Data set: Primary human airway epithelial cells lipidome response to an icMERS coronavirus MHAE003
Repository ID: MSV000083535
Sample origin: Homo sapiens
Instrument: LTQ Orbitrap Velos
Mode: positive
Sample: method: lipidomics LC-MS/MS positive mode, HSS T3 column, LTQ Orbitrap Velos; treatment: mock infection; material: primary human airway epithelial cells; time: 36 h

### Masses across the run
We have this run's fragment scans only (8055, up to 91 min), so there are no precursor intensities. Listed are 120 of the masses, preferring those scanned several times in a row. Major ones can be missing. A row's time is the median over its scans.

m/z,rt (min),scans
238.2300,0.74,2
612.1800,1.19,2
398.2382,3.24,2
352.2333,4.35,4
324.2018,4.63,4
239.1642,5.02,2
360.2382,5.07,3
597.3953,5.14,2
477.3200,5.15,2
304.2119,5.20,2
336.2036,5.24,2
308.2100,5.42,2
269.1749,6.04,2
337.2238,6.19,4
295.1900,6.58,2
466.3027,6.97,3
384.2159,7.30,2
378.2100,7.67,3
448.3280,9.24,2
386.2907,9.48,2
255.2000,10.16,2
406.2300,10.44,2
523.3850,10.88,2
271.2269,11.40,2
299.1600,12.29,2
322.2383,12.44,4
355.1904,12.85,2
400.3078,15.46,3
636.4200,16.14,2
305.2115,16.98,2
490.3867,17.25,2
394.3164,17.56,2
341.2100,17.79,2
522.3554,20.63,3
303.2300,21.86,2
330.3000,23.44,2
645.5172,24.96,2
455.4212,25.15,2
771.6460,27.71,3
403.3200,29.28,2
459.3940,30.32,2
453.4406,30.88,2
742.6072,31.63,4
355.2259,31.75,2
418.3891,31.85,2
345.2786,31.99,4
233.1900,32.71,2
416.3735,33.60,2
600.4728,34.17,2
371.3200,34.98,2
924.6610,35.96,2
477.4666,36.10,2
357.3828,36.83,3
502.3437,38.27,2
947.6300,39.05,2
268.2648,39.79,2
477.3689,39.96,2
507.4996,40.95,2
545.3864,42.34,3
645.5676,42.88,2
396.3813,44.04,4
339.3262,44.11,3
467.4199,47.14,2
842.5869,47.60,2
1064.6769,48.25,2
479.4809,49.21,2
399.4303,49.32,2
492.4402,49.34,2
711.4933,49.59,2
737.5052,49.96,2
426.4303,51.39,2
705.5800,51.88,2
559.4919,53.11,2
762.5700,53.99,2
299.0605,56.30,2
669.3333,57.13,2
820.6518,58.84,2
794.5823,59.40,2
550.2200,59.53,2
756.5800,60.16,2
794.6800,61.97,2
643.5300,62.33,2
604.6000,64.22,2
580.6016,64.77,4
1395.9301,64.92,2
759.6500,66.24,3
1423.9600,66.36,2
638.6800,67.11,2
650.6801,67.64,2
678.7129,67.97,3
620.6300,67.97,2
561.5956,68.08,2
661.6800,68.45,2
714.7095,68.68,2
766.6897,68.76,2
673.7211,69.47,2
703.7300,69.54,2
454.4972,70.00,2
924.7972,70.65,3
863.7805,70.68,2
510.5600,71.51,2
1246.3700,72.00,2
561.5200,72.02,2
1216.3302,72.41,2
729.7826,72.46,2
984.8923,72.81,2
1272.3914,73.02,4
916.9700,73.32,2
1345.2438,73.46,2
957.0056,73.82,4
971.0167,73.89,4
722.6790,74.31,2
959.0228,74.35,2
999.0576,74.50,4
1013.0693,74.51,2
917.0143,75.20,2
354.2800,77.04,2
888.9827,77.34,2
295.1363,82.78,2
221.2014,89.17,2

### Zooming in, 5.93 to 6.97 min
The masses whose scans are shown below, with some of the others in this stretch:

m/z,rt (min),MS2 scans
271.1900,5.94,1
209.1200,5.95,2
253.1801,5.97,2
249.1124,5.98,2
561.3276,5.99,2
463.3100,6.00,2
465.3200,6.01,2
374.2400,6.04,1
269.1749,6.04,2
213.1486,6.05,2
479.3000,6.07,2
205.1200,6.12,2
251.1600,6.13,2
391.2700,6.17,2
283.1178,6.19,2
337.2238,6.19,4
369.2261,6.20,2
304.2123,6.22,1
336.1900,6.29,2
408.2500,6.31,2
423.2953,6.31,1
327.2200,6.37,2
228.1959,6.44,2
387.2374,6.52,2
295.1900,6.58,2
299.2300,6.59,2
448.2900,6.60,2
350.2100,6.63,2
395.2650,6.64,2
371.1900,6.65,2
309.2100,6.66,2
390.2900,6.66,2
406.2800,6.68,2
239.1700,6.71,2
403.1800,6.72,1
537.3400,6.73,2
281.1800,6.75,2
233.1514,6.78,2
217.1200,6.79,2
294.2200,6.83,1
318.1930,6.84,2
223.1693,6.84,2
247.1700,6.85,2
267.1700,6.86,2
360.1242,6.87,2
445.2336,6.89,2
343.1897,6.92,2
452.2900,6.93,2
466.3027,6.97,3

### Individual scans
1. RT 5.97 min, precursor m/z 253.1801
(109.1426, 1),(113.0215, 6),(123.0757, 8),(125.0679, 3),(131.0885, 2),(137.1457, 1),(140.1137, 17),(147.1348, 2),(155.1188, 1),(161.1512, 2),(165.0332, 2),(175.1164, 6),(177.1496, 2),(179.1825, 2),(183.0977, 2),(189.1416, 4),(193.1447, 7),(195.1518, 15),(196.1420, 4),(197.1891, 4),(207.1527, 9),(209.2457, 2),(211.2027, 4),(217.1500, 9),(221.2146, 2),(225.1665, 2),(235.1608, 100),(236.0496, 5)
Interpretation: Best ion formula, uncertain: C15H25O3+. A better scan would help confirm this. Some main peaks are unassigned, so the spectrum may be mixed.

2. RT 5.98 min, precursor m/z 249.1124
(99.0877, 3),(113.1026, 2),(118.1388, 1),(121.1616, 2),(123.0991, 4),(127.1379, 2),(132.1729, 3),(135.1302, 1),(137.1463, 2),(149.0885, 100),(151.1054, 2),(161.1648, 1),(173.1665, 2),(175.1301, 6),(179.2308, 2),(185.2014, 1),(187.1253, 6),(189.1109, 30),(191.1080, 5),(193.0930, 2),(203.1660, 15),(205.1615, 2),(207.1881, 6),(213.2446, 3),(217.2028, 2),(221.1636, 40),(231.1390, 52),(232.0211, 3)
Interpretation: Best ion formula, uncertain: C14H17O4+. A better scan would help confirm this. Some main peaks are unassigned, so the spectrum may be mixed.

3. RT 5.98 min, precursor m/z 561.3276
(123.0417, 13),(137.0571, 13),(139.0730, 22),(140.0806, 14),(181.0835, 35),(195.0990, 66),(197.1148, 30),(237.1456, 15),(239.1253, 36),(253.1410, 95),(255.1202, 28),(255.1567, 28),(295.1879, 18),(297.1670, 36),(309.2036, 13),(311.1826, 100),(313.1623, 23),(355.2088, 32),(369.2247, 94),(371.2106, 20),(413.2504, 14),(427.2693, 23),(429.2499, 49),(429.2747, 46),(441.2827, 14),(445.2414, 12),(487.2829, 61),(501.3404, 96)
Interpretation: Best ion formula, uncertain: C26H50NaO11+. (p = 0.59).
Annotated peaks: 123.0417 C5H8NaO2+; 137.0571 C6H10NaO2+; 139.0730 C6H12NaO2+; 181.0835 C8H14NaO3+; 195.0990 C9H16NaO3+; 197.1148 C9H18NaO3+; 237.1456 C12H22NaO3+; 239.1253 C11H20NaO4+; 253.1410 C12H22NaO4+; 255.1202 C11H20NaO5+; 255.1567 C12H24NaO4+; 295.1879 C15H28NaO4+; 297.1670 C14H26NaO5+; 309.2036 C16H30NaO4+; 311.1826 C15H28NaO5+; 313.1623 C14H26NaO6+; 355.2088 C17H32NaO6+; 369.2247 C18H34NaO6+ (C8H16O5 lost); 413.2504 C20H38NaO7+ (C6H12O4 lost); 445.2414 C20H38NaO9+ (C6H12O2 lost)

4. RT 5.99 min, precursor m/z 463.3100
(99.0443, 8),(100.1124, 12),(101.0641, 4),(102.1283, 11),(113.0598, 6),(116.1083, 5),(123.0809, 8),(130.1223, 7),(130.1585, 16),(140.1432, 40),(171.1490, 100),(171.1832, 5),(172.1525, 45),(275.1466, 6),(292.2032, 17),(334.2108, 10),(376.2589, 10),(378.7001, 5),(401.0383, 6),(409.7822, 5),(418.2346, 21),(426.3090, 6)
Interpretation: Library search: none. No confident formula. By mass alone: 140.1432 C9H18N+, 130.1585 C8H20N+, 123.0809 C8H11O+, 102.1283 C6H16N+, 100.1124 C6H14N+.

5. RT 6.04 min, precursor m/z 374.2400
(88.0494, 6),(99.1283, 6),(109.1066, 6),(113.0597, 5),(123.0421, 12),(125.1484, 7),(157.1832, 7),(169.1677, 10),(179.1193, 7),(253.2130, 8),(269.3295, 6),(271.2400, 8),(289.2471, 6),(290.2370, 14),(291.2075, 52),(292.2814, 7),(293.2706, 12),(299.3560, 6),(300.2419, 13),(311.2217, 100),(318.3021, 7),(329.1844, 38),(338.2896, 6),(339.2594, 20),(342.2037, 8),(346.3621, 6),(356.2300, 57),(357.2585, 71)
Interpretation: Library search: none. No confident formula. Neutral losses: H2O to 356.2300, C2H7N to 329.1844, C2H2O3 to 300.2419.

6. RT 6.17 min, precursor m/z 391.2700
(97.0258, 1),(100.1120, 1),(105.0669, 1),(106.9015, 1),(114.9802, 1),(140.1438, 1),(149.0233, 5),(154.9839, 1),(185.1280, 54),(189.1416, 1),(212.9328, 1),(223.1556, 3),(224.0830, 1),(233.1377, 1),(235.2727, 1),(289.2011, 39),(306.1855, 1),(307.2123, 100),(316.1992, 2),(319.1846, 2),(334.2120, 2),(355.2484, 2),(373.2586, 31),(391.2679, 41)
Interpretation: Likely formula C21H34N4O3 ([M+H]+, ion C21H35N4O3+). (p = 0.92).
Chance of each structure for C21H34N4O3 [M+H]+: CCCCC(=O)Nc1cc(NC(=O)CCCC)c(NC(=O)CCCC)cc1N (in silico): 13%; CC(C)(C)C(=O)Nc1cc(NC(=O)C(C)(C)C)c(NC(=O)C(C)(C)C)cc1N (in silico): 5%; something else: 82%
Annotated peaks: 149.0233 C8H5O3+; 185.1280 C9H17N2O2+; 289.2011 C16H25N4O+ (C5H10O2 lost); 307.2123 C16H27N4O2+ (C5H8O lost); 373.2586 C21H33N4O2+ (H2O lost); 391.2679 precursor

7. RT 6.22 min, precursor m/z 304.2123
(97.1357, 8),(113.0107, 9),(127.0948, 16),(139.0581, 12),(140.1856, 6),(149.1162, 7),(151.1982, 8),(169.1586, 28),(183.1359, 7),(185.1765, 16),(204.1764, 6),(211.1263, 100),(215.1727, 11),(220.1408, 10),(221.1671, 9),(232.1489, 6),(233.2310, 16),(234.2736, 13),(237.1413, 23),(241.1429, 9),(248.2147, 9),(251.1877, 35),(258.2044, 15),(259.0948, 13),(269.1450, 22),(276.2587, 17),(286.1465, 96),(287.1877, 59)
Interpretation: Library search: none. No confident formula. Neutral losses: NH3 to 287.1877. By mass alone: 149.1162 C7H17O3+.

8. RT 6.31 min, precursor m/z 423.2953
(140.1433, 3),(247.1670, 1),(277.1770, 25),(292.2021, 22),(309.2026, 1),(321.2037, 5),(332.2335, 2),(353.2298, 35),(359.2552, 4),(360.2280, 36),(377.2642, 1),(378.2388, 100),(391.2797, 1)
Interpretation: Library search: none. Candidate ion formulas, none certain: C22H39N4O4+, score 0.38. Neutral losses: C2H7N to 378.2388.

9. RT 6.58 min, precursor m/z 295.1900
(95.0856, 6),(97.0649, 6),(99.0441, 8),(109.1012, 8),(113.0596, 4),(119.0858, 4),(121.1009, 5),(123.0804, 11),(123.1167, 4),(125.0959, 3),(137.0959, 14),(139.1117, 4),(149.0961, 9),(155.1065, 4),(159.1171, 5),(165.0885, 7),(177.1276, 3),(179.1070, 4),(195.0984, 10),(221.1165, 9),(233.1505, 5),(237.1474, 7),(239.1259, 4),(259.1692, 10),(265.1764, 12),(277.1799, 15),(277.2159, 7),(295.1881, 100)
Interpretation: The ion is C17H27O4+. (p = 1.00).
Annotated peaks: 95.0856 C7H11+; 97.0649 C6H9O+ (C11H18O3 lost); 99.0441 C5H7O2+ (C12H20O2 lost); 109.1012 C8H13+ (C9H14O4 lost); 113.0596 C6H9O2+ (C11H18O2 lost); 119.0858 C9H11+ (C8H16O4 lost); 121.1009 C9H13+ (C8H14O4 lost); 123.0804 C8H11O+ (C9H16O3 lost); 123.1167 C9H15+ (C8H12O4 lost); 125.0959 C8H13O+ (C9H14O3 lost); 137.0959 C9H13O+ (C8H14O3 lost); 139.1117 C9H15O+ (C8H12O3 lost); 149.0961 C10H13O+ (C7H14O3 lost); 155.1065 C9H15O2+ (C8H12O2 lost); 159.1171 C12H15+ (C5H12O4 lost); 177.1276 C12H17O+ (C5H10O3 lost); 179.1070 C11H15O2+ (C6H12O2 lost); 221.1165 C13H17O3+ (C4H10O lost); 237.1474 C14H21O3+ (C3H6O lost); 259.1692 C17H23O2+ (2 H2O lost); 277.1799 C17H25O3+ (H2O lost); 295.1881 precursor

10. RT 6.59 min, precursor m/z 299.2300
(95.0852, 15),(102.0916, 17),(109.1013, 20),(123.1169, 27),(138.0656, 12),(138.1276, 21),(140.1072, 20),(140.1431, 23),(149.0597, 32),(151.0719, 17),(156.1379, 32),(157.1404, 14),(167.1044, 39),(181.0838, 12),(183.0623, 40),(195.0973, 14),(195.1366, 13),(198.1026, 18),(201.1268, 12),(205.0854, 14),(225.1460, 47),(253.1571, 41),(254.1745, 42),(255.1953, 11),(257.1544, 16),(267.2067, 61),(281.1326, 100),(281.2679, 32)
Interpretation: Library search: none. No confident formula. By mass alone: 95.0852 C7H11+.

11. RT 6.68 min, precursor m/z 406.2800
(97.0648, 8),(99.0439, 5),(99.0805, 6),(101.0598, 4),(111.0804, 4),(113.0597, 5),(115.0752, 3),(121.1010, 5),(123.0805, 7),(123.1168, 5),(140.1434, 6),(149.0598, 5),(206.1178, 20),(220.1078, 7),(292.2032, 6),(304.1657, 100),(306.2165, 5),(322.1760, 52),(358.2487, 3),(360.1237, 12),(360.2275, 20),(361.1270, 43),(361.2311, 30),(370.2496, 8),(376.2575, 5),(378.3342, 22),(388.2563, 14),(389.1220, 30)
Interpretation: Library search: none. No confident formula. By mass alone: 140.1434 C9H18N+, 121.1010 C9H13+.

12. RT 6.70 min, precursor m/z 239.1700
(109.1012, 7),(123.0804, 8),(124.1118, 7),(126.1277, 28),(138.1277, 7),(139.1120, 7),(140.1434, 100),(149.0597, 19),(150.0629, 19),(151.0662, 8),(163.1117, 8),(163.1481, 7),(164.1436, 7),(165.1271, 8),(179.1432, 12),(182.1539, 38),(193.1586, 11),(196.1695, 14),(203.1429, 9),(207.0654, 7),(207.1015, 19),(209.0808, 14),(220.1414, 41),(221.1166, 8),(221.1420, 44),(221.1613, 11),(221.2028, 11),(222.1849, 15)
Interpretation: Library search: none. No confident formula. By mass alone: 164.1436 C11H18N+, 163.1481 C12H19+.

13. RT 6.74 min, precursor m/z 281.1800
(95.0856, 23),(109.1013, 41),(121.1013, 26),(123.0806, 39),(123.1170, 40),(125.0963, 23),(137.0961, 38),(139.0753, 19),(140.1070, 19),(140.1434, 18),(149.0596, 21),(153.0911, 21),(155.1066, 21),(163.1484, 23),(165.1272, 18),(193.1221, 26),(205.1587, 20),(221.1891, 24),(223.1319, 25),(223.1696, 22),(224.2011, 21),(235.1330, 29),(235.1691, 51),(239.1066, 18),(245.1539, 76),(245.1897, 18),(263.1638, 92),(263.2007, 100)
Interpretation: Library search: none. No confident formula. By mass alone: 163.1484 C12H19+, 140.1434 C9H18N+, 123.1170 C9H15+, 121.1013 C9H13+, 109.1013 C8H13+, 95.0856 C7H11+.

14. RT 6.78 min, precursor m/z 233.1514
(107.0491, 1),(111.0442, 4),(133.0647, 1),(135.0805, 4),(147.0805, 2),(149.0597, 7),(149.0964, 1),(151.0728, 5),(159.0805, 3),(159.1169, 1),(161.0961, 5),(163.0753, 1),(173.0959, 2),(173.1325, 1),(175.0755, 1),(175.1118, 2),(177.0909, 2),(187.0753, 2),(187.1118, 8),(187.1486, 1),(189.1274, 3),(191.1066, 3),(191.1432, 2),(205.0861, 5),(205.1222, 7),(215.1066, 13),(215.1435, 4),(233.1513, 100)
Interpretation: Best ion formula, uncertain: C13H22NaO2+. This ion alone may not settle the call.

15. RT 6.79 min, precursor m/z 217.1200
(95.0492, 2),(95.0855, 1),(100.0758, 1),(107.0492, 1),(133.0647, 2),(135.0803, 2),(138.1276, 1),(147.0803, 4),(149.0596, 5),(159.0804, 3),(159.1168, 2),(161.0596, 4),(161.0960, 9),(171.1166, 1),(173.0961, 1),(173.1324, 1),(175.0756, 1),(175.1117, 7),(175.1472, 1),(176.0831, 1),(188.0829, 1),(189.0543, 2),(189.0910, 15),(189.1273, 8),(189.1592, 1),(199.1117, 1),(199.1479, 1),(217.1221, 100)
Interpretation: Likely formula C14H16O2 ([M+H]+, ion C14H17O2+). (p = 0.76).
Annotated peaks: 95.0492 C6H7O+ (C8H10O lost); 95.0855 C7H11+ (C7H6O2 lost); 107.0492 C7H7O+ (C7H10O lost); 133.0647 C9H9O+ (C5H8O lost); 135.0803 C9H11O+ (C5H6O lost); 147.0803 C10H11O+ (C4H6O lost); 149.0596 C9H9O2+ (C5H8 lost); 159.0804 C11H11O+ (C3H6O lost); 159.1168 C12H15+ (C2H2O2 lost); 161.0596 C10H9O2+ (C4H8 lost); 161.0960 C11H13O+ (C3H4O lost); 173.0961 C12H13O+ (C2H4O lost); 173.1324 C13H17+ (CO2 lost); 175.0756 C11H11O2+ (C3H6 lost); 175.1117 C12H15O+ (C2H2O lost); 189.0910 C12H13O2+ (C2H4 lost); 189.1273 C13H17O+ (CO lost); 199.1117 C14H15O+ (H2O lost); 217.1221 precursor

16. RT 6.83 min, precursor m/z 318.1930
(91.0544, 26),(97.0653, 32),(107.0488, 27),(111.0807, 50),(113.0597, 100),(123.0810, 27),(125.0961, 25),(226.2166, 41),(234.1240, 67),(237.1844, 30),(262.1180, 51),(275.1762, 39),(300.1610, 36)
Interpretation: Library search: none. No confident formula. By mass alone: 123.0810 C8H11O+, 97.0653 C6H9O+, 91.0544 C7H7+. Possible markers: 91.0544 (benzyl or tropylium).

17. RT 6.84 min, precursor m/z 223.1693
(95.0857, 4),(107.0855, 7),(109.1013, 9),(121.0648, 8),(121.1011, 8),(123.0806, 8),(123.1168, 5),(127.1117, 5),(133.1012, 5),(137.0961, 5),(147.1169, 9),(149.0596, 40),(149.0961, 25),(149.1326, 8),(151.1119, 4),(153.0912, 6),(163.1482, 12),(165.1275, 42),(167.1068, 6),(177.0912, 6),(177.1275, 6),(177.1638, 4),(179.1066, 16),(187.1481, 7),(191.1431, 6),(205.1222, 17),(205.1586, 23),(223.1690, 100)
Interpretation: Likely formula C14H22O2 ([M+H]+, ion C14H23O2+). (p = 0.97).
Annotated peaks: 95.0857 C7H11+ (C7H12O2 lost); 107.0855 C8H11+ (C6H12O2 lost); 109.1013 C8H13+ (C6H10O2 lost); 121.0648 C8H9O+ (C6H14O lost); 121.1011 C9H13+ (C5H10O2 lost); 123.0806 C8H11O+ (C6H12O lost); 123.1168 C9H15+ (C5H8O2 lost); 127.1117 C8H15O+ (C6H8O lost); 133.1012 C10H13+ (C4H10O2 lost); 137.0961 C9H13O+ (C5H10O lost); 147.1169 C11H15+ (C3H8O2 lost); 149.0961 C10H13O+ (C4H10O lost); 149.1326 C11H17+ (C3H6O2 lost); 151.1119 C10H15O+ (C4H8O lost); 153.0912 C9H13O2+ (C5H10 lost); 163.1482 C12H19+ (C2H4O2 lost); 165.1275 C11H17O+ (C3H6O lost); 167.1068 C10H15O2+ (C4H8 lost); 177.1275 C12H17O+ (C2H6O lost); 177.1638 C13H21+ (CH2O2 lost); 179.1066 C11H15O2+ (C3H8 lost); 187.1481 C14H19+ (2 H2O lost); 191.1431 C13H19O+ (CH4O lost); 205.1586 C14H21O+ (H2O lost); 223.1690 precursor

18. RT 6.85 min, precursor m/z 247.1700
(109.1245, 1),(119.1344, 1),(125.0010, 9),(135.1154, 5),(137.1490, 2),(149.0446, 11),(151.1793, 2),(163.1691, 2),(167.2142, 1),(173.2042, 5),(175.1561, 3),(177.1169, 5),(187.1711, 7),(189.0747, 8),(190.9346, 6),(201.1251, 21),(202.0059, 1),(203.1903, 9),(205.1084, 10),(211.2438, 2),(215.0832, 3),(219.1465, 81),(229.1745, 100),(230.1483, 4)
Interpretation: Best ion formula, uncertain: C16H23O2+. A better scan would help confirm this. Some main peaks are unassigned, so the spectrum may be mixed.

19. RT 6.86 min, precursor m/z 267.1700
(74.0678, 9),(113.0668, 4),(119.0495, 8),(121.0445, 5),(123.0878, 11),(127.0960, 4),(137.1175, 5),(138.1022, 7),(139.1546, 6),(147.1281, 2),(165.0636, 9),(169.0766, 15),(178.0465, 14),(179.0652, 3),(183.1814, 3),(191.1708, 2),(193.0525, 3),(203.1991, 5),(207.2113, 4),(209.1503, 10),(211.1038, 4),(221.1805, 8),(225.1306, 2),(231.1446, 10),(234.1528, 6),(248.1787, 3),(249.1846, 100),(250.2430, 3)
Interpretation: Best ion formula, uncertain: C14H23N2O3+. A better scan would help confirm this. Some main peaks are unassigned, so the spectrum may be mixed.

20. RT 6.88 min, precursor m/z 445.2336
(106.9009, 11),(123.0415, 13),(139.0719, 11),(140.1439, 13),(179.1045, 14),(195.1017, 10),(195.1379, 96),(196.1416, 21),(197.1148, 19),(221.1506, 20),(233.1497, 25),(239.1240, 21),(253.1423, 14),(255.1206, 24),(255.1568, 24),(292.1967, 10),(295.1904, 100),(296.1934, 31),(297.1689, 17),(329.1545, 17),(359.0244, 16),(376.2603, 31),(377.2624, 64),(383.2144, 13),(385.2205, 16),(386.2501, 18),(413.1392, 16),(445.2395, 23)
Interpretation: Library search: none. No confident formula. By mass alone: 140.1439 C9H18N+.

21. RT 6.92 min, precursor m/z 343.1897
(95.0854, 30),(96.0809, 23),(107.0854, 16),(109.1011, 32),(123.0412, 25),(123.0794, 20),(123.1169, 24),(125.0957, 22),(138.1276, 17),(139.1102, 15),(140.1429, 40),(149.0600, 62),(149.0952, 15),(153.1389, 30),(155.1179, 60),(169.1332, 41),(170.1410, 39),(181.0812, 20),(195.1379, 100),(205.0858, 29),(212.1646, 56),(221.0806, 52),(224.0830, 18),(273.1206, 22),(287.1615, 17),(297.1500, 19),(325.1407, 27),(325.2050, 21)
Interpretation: Best ion formula, uncertain: C21H27O4+. A better scan would help confirm this.

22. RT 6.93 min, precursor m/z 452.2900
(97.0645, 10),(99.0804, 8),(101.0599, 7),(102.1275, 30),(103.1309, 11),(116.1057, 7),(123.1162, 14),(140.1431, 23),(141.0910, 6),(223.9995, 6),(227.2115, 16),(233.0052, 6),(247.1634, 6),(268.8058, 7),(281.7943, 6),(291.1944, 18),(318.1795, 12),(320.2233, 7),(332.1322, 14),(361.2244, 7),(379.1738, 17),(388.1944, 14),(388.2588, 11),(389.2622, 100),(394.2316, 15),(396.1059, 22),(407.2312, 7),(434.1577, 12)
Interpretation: Best ion formula, uncertain: C27H38N3O3+.

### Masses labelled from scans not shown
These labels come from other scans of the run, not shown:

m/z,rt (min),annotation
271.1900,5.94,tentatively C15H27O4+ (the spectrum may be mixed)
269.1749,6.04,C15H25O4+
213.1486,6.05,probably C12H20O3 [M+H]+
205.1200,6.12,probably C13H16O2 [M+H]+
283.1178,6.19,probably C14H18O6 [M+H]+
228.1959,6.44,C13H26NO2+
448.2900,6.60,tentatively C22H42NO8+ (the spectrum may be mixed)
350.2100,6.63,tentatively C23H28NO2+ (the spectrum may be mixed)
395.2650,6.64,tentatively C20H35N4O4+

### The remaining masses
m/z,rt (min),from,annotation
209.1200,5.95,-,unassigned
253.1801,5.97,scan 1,tentatively C15H25O3+ (the spectrum may be mixed)
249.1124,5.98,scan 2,tentatively C14H17O4+ (the spectrum may be mixed)
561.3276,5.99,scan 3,tentatively C26H50NaO11+
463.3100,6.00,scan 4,unassigned
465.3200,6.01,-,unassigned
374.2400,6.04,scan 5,unassigned
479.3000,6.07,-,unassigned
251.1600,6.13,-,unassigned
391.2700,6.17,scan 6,probably C21H34N4O3 [M+H]+
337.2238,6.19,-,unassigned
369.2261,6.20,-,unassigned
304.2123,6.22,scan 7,unassigned
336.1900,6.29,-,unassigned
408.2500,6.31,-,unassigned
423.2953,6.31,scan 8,unassigned
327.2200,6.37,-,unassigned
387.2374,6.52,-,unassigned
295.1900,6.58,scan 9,C17H27O4+
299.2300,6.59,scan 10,unassigned
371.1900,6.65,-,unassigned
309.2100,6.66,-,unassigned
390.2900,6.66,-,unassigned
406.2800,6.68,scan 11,unassigned
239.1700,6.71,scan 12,unassigned
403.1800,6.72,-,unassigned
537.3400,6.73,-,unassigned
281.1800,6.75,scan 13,unassigned
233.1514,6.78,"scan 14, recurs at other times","tentatively C13H22NaO2+ (perhaps background, or a peak's tail)"
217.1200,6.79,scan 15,probably C14H16O2 [M+H]+
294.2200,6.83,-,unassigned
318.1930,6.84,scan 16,unassigned
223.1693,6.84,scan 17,probably C14H22O2 [M+H]+
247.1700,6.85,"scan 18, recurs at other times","tentatively C16H23O2+ (the spectrum may be mixed) (perhaps background, or a peak's tail)"
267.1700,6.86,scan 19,tentatively C14H23N2O3+ (the spectrum may be mixed)
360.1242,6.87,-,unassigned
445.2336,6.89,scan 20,unassigned
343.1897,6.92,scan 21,tentatively C21H27O4+
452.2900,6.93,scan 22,tentatively C27H38N3O3+
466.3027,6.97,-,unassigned